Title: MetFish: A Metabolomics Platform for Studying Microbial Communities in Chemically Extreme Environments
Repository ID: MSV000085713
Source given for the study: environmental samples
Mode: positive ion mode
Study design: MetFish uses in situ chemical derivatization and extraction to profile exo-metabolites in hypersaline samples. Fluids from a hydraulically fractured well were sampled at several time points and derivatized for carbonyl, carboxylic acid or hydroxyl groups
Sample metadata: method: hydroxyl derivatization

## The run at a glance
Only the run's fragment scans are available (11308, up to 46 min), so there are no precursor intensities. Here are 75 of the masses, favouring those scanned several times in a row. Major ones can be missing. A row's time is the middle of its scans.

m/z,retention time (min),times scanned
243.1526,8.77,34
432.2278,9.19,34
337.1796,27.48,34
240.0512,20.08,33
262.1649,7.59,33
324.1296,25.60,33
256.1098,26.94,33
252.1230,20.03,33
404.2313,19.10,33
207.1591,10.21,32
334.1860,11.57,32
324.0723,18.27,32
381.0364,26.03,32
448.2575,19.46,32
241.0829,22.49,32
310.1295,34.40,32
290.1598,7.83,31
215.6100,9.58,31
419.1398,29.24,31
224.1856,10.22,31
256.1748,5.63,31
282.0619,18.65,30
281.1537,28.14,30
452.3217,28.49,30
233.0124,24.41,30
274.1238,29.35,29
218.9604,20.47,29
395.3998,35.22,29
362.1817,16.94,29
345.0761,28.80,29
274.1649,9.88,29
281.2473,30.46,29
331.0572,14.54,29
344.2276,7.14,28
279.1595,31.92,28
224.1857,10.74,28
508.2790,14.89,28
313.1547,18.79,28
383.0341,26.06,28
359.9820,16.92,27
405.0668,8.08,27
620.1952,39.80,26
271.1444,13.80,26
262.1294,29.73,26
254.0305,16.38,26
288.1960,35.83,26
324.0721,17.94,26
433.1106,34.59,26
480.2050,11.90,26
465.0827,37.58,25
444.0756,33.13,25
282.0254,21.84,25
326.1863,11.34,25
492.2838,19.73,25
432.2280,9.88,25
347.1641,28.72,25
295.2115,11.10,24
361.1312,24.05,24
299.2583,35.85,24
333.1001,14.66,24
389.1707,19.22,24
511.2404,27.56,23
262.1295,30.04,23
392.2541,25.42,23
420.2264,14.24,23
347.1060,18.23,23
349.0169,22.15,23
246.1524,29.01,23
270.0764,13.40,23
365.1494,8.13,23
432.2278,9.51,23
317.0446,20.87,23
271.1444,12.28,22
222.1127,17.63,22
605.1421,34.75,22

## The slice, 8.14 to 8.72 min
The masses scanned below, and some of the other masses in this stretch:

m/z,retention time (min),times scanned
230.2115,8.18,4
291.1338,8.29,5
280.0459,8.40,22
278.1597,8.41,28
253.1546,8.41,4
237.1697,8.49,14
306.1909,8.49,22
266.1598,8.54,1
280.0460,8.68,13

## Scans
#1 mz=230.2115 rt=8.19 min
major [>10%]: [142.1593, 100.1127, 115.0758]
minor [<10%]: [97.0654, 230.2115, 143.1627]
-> C13H28NO2+; most likely C13H27NO2 as [M+H]+. No structure assigned.
Chance of each structure for C13H27NO2 [M+H]+:
ethyl 3-(dibutylamino)propanoate, CCCCN(CCCC)CCC(=O)OCC, p=0.11
methyl 3-(dibutylamino)-2-methylpropanoate, CCCCN(CCCC)CC(C)C(=O)OC, p=0.07
none of these, p=0.82
Peak formulas, by exact mass:
97.0654 = C6H9O+
100.1127 = C6H14N+ (C7H14O2 lost)
115.0758 = C6H11O2+ (C7H17N lost)
142.1593 = C9H20N+ (C4H8O2 lost)
230.2115 = C13H28NO2+ precursor

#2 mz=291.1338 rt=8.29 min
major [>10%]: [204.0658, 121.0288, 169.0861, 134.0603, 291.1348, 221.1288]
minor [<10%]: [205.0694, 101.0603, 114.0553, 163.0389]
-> C15H19N2O4+; most likely C15H18N2O4 as [M+H]+. No structure assigned.
Peak formulas, by exact mass:
101.0603 = C5H9O2+ (C10H10N2O2 lost)
114.0553 = C5H8NO2+ (C10H11NO2 lost)
121.0288 = C7H5O2+ (C8H14N2O2 lost)
134.0603 = C8H8NO+ (C7H11NO3 lost)
163.0389 = C9H7O3+ (C6H12N2O lost)
169.0861 = C9H13O3+ (C6H6N2O lost)
204.0658 = C11H10NO3+ (C4H9NO lost)
221.1288 = C12H17N2O2+ (C3H2O2 lost)
291.1348 = C15H19N2O4+ precursor

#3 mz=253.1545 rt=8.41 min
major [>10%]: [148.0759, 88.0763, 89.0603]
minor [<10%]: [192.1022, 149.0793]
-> C13H21N2O3+; most likely C13H20N2O3 as [M+H]+. No structure assigned. Class: Benzene and substituted derivatives.
Chance of each structure for C13H20N2O3 [M+H]+:
4-(dimethylamino)-N,N-bis(2-hydroxyethyl)benzamide, CN(C)c1ccc(C(=O)N(CCO)CCO)cc1, p=0.18
4-(ethylamino)-N,N-bis(2-hydroxyethyl)benzamide, CCNc1ccc(C(=O)N(CCO)CCO)cc1, p=0.03
none of these, p=0.79
Peak formulas, by exact mass:
88.0763 = C4H10NO+ (C9H11NO2 lost)
148.0759 = C9H10NO+ (C4H11NO2 lost)
192.1022 = C11H14NO2+ (C2H7NO lost)

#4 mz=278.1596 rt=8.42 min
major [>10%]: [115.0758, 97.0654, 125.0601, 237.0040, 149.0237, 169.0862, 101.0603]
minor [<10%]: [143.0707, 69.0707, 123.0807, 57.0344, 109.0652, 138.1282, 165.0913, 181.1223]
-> C12H24NO6+; most likely C12H20O6 as [M+NH4]+. No structure assigned.
Peak formulas, by exact mass:
57.0344 = C3H5O+
69.0707 = C5H9+
97.0654 = C6H9O+ (C6H15NO5 lost)
101.0603 = C5H9O2+ (C7H15NO4 lost)
109.0652 = C7H9O+
115.0758 = C6H11O2+ (C6H13NO4 lost)
123.0807 = C8H11O+
125.0601 = C7H9O2+
143.0707 = C7H11O3+ (C5H13NO3 lost)
149.0237 = C8H5O3+
165.0913 = C10H13O2+
169.0862 = C9H13O3+
181.1223 = C11H17O2+

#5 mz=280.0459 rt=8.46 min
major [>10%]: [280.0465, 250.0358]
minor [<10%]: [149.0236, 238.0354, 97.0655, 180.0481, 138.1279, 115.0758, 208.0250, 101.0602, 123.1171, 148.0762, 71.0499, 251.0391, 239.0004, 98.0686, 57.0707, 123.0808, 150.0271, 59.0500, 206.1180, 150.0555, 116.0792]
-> Precursor loses CH2O to 250.0358, C2H2O to 238.0354. Fragments with one fitting formula: 149.0236 C8H5O3+, 71.0499 C4H7O+, 57.0707 C4H9+. Candidate ion formulas, none certain: C12H10NO7+ 0.40.

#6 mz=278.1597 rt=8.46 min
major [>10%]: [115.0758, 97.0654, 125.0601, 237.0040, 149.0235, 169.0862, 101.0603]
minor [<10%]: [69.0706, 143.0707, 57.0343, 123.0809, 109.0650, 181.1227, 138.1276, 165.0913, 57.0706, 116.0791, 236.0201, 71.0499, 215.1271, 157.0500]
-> C12H24NO6+; most likely C12H20O6 as [M+NH4]+. No structure assigned.
Peak formulas, by exact mass:
57.0343 = C3H5O+
57.0706 = C4H9+
69.0706 = C5H9+
71.0499 = C4H7O+
97.0654 = C6H9O+ (C6H15NO5 lost)
101.0603 = C5H9O2+ (C7H15NO4 lost)
109.0650 = C7H9O+
115.0758 = C6H11O2+ (C6H13NO4 lost)
123.0809 = C8H11O+
125.0601 = C7H9O2+
143.0707 = C7H11O3+ (C5H13NO3 lost)
149.0235 = C8H5O3+
165.0913 = C10H13O2+
169.0862 = C9H13O3+
181.1227 = C11H17O2+

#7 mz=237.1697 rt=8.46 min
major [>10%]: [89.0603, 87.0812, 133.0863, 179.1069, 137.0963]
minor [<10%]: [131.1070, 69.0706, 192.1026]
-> Tentatively 2-[2-[2-(2-propoxyethoxy)ethoxy]ethoxy]ethanol, CCCOCCOCCOCCOCCO (C11H24O5, [M+H]+). Class: Organooxygen compounds.
Chance of each structure for C11H24O5 [M+H]+:
2-[2-[2-(2-propoxyethoxy)ethoxy]ethoxy]ethanol, CCCOCCOCCOCCOCCO, p=0.68
none of these, p=0.32
Peak formulas, by exact mass:
69.0706 = C5H9+
87.0812 = C5H11O+ (C6H14O4 lost)
89.0603 = C4H9O2+ (C7H16O3 lost)
131.1070 = C7H15O2+ (C4H10O3 lost)
133.0863 = C6H13O3+ (C5H12O2 lost)
137.0963 = C9H13O+

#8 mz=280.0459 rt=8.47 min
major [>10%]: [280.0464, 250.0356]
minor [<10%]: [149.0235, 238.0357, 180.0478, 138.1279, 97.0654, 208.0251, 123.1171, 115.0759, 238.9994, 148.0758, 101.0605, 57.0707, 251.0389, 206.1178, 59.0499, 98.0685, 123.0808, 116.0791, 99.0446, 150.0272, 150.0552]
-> Best ion formula, uncertain: C13H14NO2S2+. This spectrum alone may not be enough to confirm it.

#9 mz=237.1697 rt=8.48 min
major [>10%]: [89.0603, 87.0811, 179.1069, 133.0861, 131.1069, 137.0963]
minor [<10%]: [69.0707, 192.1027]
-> Tentatively 2-[2-[2-(2-propoxyethoxy)ethoxy]ethoxy]ethanol, CCCOCCOCCOCCOCCO (C11H24O5, [M+H]+). Class: Organooxygen compounds.
Chance of each structure for C11H24O5 [M+H]+:
2-[2-[2-(2-propoxyethoxy)ethoxy]ethoxy]ethanol, CCCOCCOCCOCCOCCO, p=0.68
none of these, p=0.32
Peak formulas, by exact mass:
69.0707 = C5H9+
87.0811 = C5H11O+ (C6H14O4 lost)
89.0603 = C4H9O2+ (C7H16O3 lost)
131.1069 = C7H15O2+ (C4H10O3 lost)
133.0861 = C6H13O3+ (C5H12O2 lost)
137.0963 = C9H13O+

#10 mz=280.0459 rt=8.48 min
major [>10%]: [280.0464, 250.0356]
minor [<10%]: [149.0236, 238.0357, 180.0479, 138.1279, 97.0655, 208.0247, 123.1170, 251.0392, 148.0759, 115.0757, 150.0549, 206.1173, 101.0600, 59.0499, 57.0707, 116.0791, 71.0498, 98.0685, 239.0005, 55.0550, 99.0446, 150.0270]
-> Best ion formula, uncertain: C13H14NO2S2+. This spectrum alone may not be enough to confirm it.

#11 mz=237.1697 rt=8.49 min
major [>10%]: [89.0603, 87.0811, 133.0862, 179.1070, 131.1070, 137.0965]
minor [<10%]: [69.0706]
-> Tentatively 2-[2-[2-(2-propoxyethoxy)ethoxy]ethoxy]ethanol, CCCOCCOCCOCCOCCO (C11H24O5, [M+H]+). Class: Organooxygen compounds.
Chance of each structure for C11H24O5 [M+H]+:
2-[2-[2-(2-propoxyethoxy)ethoxy]ethoxy]ethanol, CCCOCCOCCOCCOCCO, p=0.68
none of these, p=0.32
Peak formulas, by exact mass:
69.0706 = C5H9+
87.0811 = C5H11O+ (C6H14O4 lost)
89.0603 = C4H9O2+ (C7H16O3 lost)
131.1070 = C7H15O2+ (C4H10O3 lost)
133.0862 = C6H13O3+ (C5H12O2 lost)
137.0965 = C9H13O+

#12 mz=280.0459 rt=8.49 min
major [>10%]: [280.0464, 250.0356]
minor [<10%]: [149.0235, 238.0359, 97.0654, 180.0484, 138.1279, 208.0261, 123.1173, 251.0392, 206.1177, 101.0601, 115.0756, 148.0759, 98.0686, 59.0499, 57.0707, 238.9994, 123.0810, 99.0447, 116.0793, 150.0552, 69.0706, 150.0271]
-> Precursor loses CH2O to 250.0356, C2H2O to 238.0359. Fragments with one fitting formula: 150.0552 C8H8NO2+, 149.0235 C8H5O3+, 99.0447 C5H7O2+, 69.0706 C5H9+, 59.0499 C3H7O+. Candidate ion formulas, none certain: C12H10NO7+ 0.29.

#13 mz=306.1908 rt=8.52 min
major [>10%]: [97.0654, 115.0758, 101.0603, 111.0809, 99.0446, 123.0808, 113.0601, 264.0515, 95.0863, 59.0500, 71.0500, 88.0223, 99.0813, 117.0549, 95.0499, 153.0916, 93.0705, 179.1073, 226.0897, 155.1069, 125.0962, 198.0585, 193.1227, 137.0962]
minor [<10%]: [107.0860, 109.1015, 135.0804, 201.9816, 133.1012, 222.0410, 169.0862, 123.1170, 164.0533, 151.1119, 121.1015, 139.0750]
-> C14H28NO6+; most likely C14H24O6 as [M+NH4]+. No structure assigned.
Peak formulas, by exact mass:
59.0500 = C3H7O+
71.0500 = C4H7O+
93.0705 = C7H9+
95.0499 = C6H7O+
95.0863 = C7H11+
97.0654 = C6H9O+
99.0446 = C5H7O2+
99.0813 = C6H11O+
101.0603 = C5H9O2+
107.0860 = C8H11+
109.1015 = C8H13+ (C6H15NO6 lost)
111.0809 = C7H11O+ (C7H17NO5 lost)
113.0601 = C6H9O2+ (C8H19NO4 lost)
115.0758 = C6H11O2+ (C8H17NO4 lost)
117.0549 = C5H9O3+ (C9H19NO3 lost)
121.1015 = C9H13+
123.0808 = C8H11O+
123.1170 = C9H15+ (C5H13NO6 lost)
125.0962 = C8H13O+ (C6H15NO5 lost)
133.1012 = C10H13+
135.0804 = C9H11O+
137.0962 = C9H13O+
139.0750 = C8H11O2+
151.1119 = C10H15O+
153.0916 = C9H13O2+
155.1069 = C9H15O2+ (C5H13NO4 lost)
179.1073 = C11H15O2+
193.1227 = C12H17O2+

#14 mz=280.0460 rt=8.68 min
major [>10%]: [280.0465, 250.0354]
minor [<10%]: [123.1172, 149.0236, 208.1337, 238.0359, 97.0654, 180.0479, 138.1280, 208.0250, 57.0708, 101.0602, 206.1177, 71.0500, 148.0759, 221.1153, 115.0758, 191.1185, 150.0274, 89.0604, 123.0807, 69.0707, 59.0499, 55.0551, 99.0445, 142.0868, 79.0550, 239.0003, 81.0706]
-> Best ion formula, uncertain: C13H14NO2S2+. This spectrum alone may not be enough to confirm it.

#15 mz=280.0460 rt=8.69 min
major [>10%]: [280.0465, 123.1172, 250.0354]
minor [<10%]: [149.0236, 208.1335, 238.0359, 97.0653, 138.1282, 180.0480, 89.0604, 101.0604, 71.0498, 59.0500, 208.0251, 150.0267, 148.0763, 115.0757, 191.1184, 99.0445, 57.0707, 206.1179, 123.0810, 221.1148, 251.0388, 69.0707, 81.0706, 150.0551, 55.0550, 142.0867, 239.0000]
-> Best ion formula, uncertain: C13H14NO2S2+. This spectrum alone may not be enough to confirm it.

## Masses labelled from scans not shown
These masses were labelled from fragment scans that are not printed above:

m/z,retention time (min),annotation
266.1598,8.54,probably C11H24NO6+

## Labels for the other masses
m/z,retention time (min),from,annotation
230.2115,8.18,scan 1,probably C13H27NO2 [M+H]+
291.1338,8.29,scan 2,probably C15H18N2O4 [M+H]+
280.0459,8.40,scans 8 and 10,tentatively C13H14NO2S2+
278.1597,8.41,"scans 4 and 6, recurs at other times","probably C12H20O6 [M+NH4]+ (perhaps background, or a peak's tail)"
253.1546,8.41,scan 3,probably C13H20N2O3 [M+H]+
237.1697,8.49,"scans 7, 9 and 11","tentatively 2-[2-[2-(2-propoxyethoxy)ethoxy]ethoxy]ethanol, C11H24O5 [M+H]+, usually a lab contaminant"
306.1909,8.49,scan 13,probably C14H24O6 [M+NH4]+
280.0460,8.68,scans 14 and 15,tentatively C13H14NO2S2+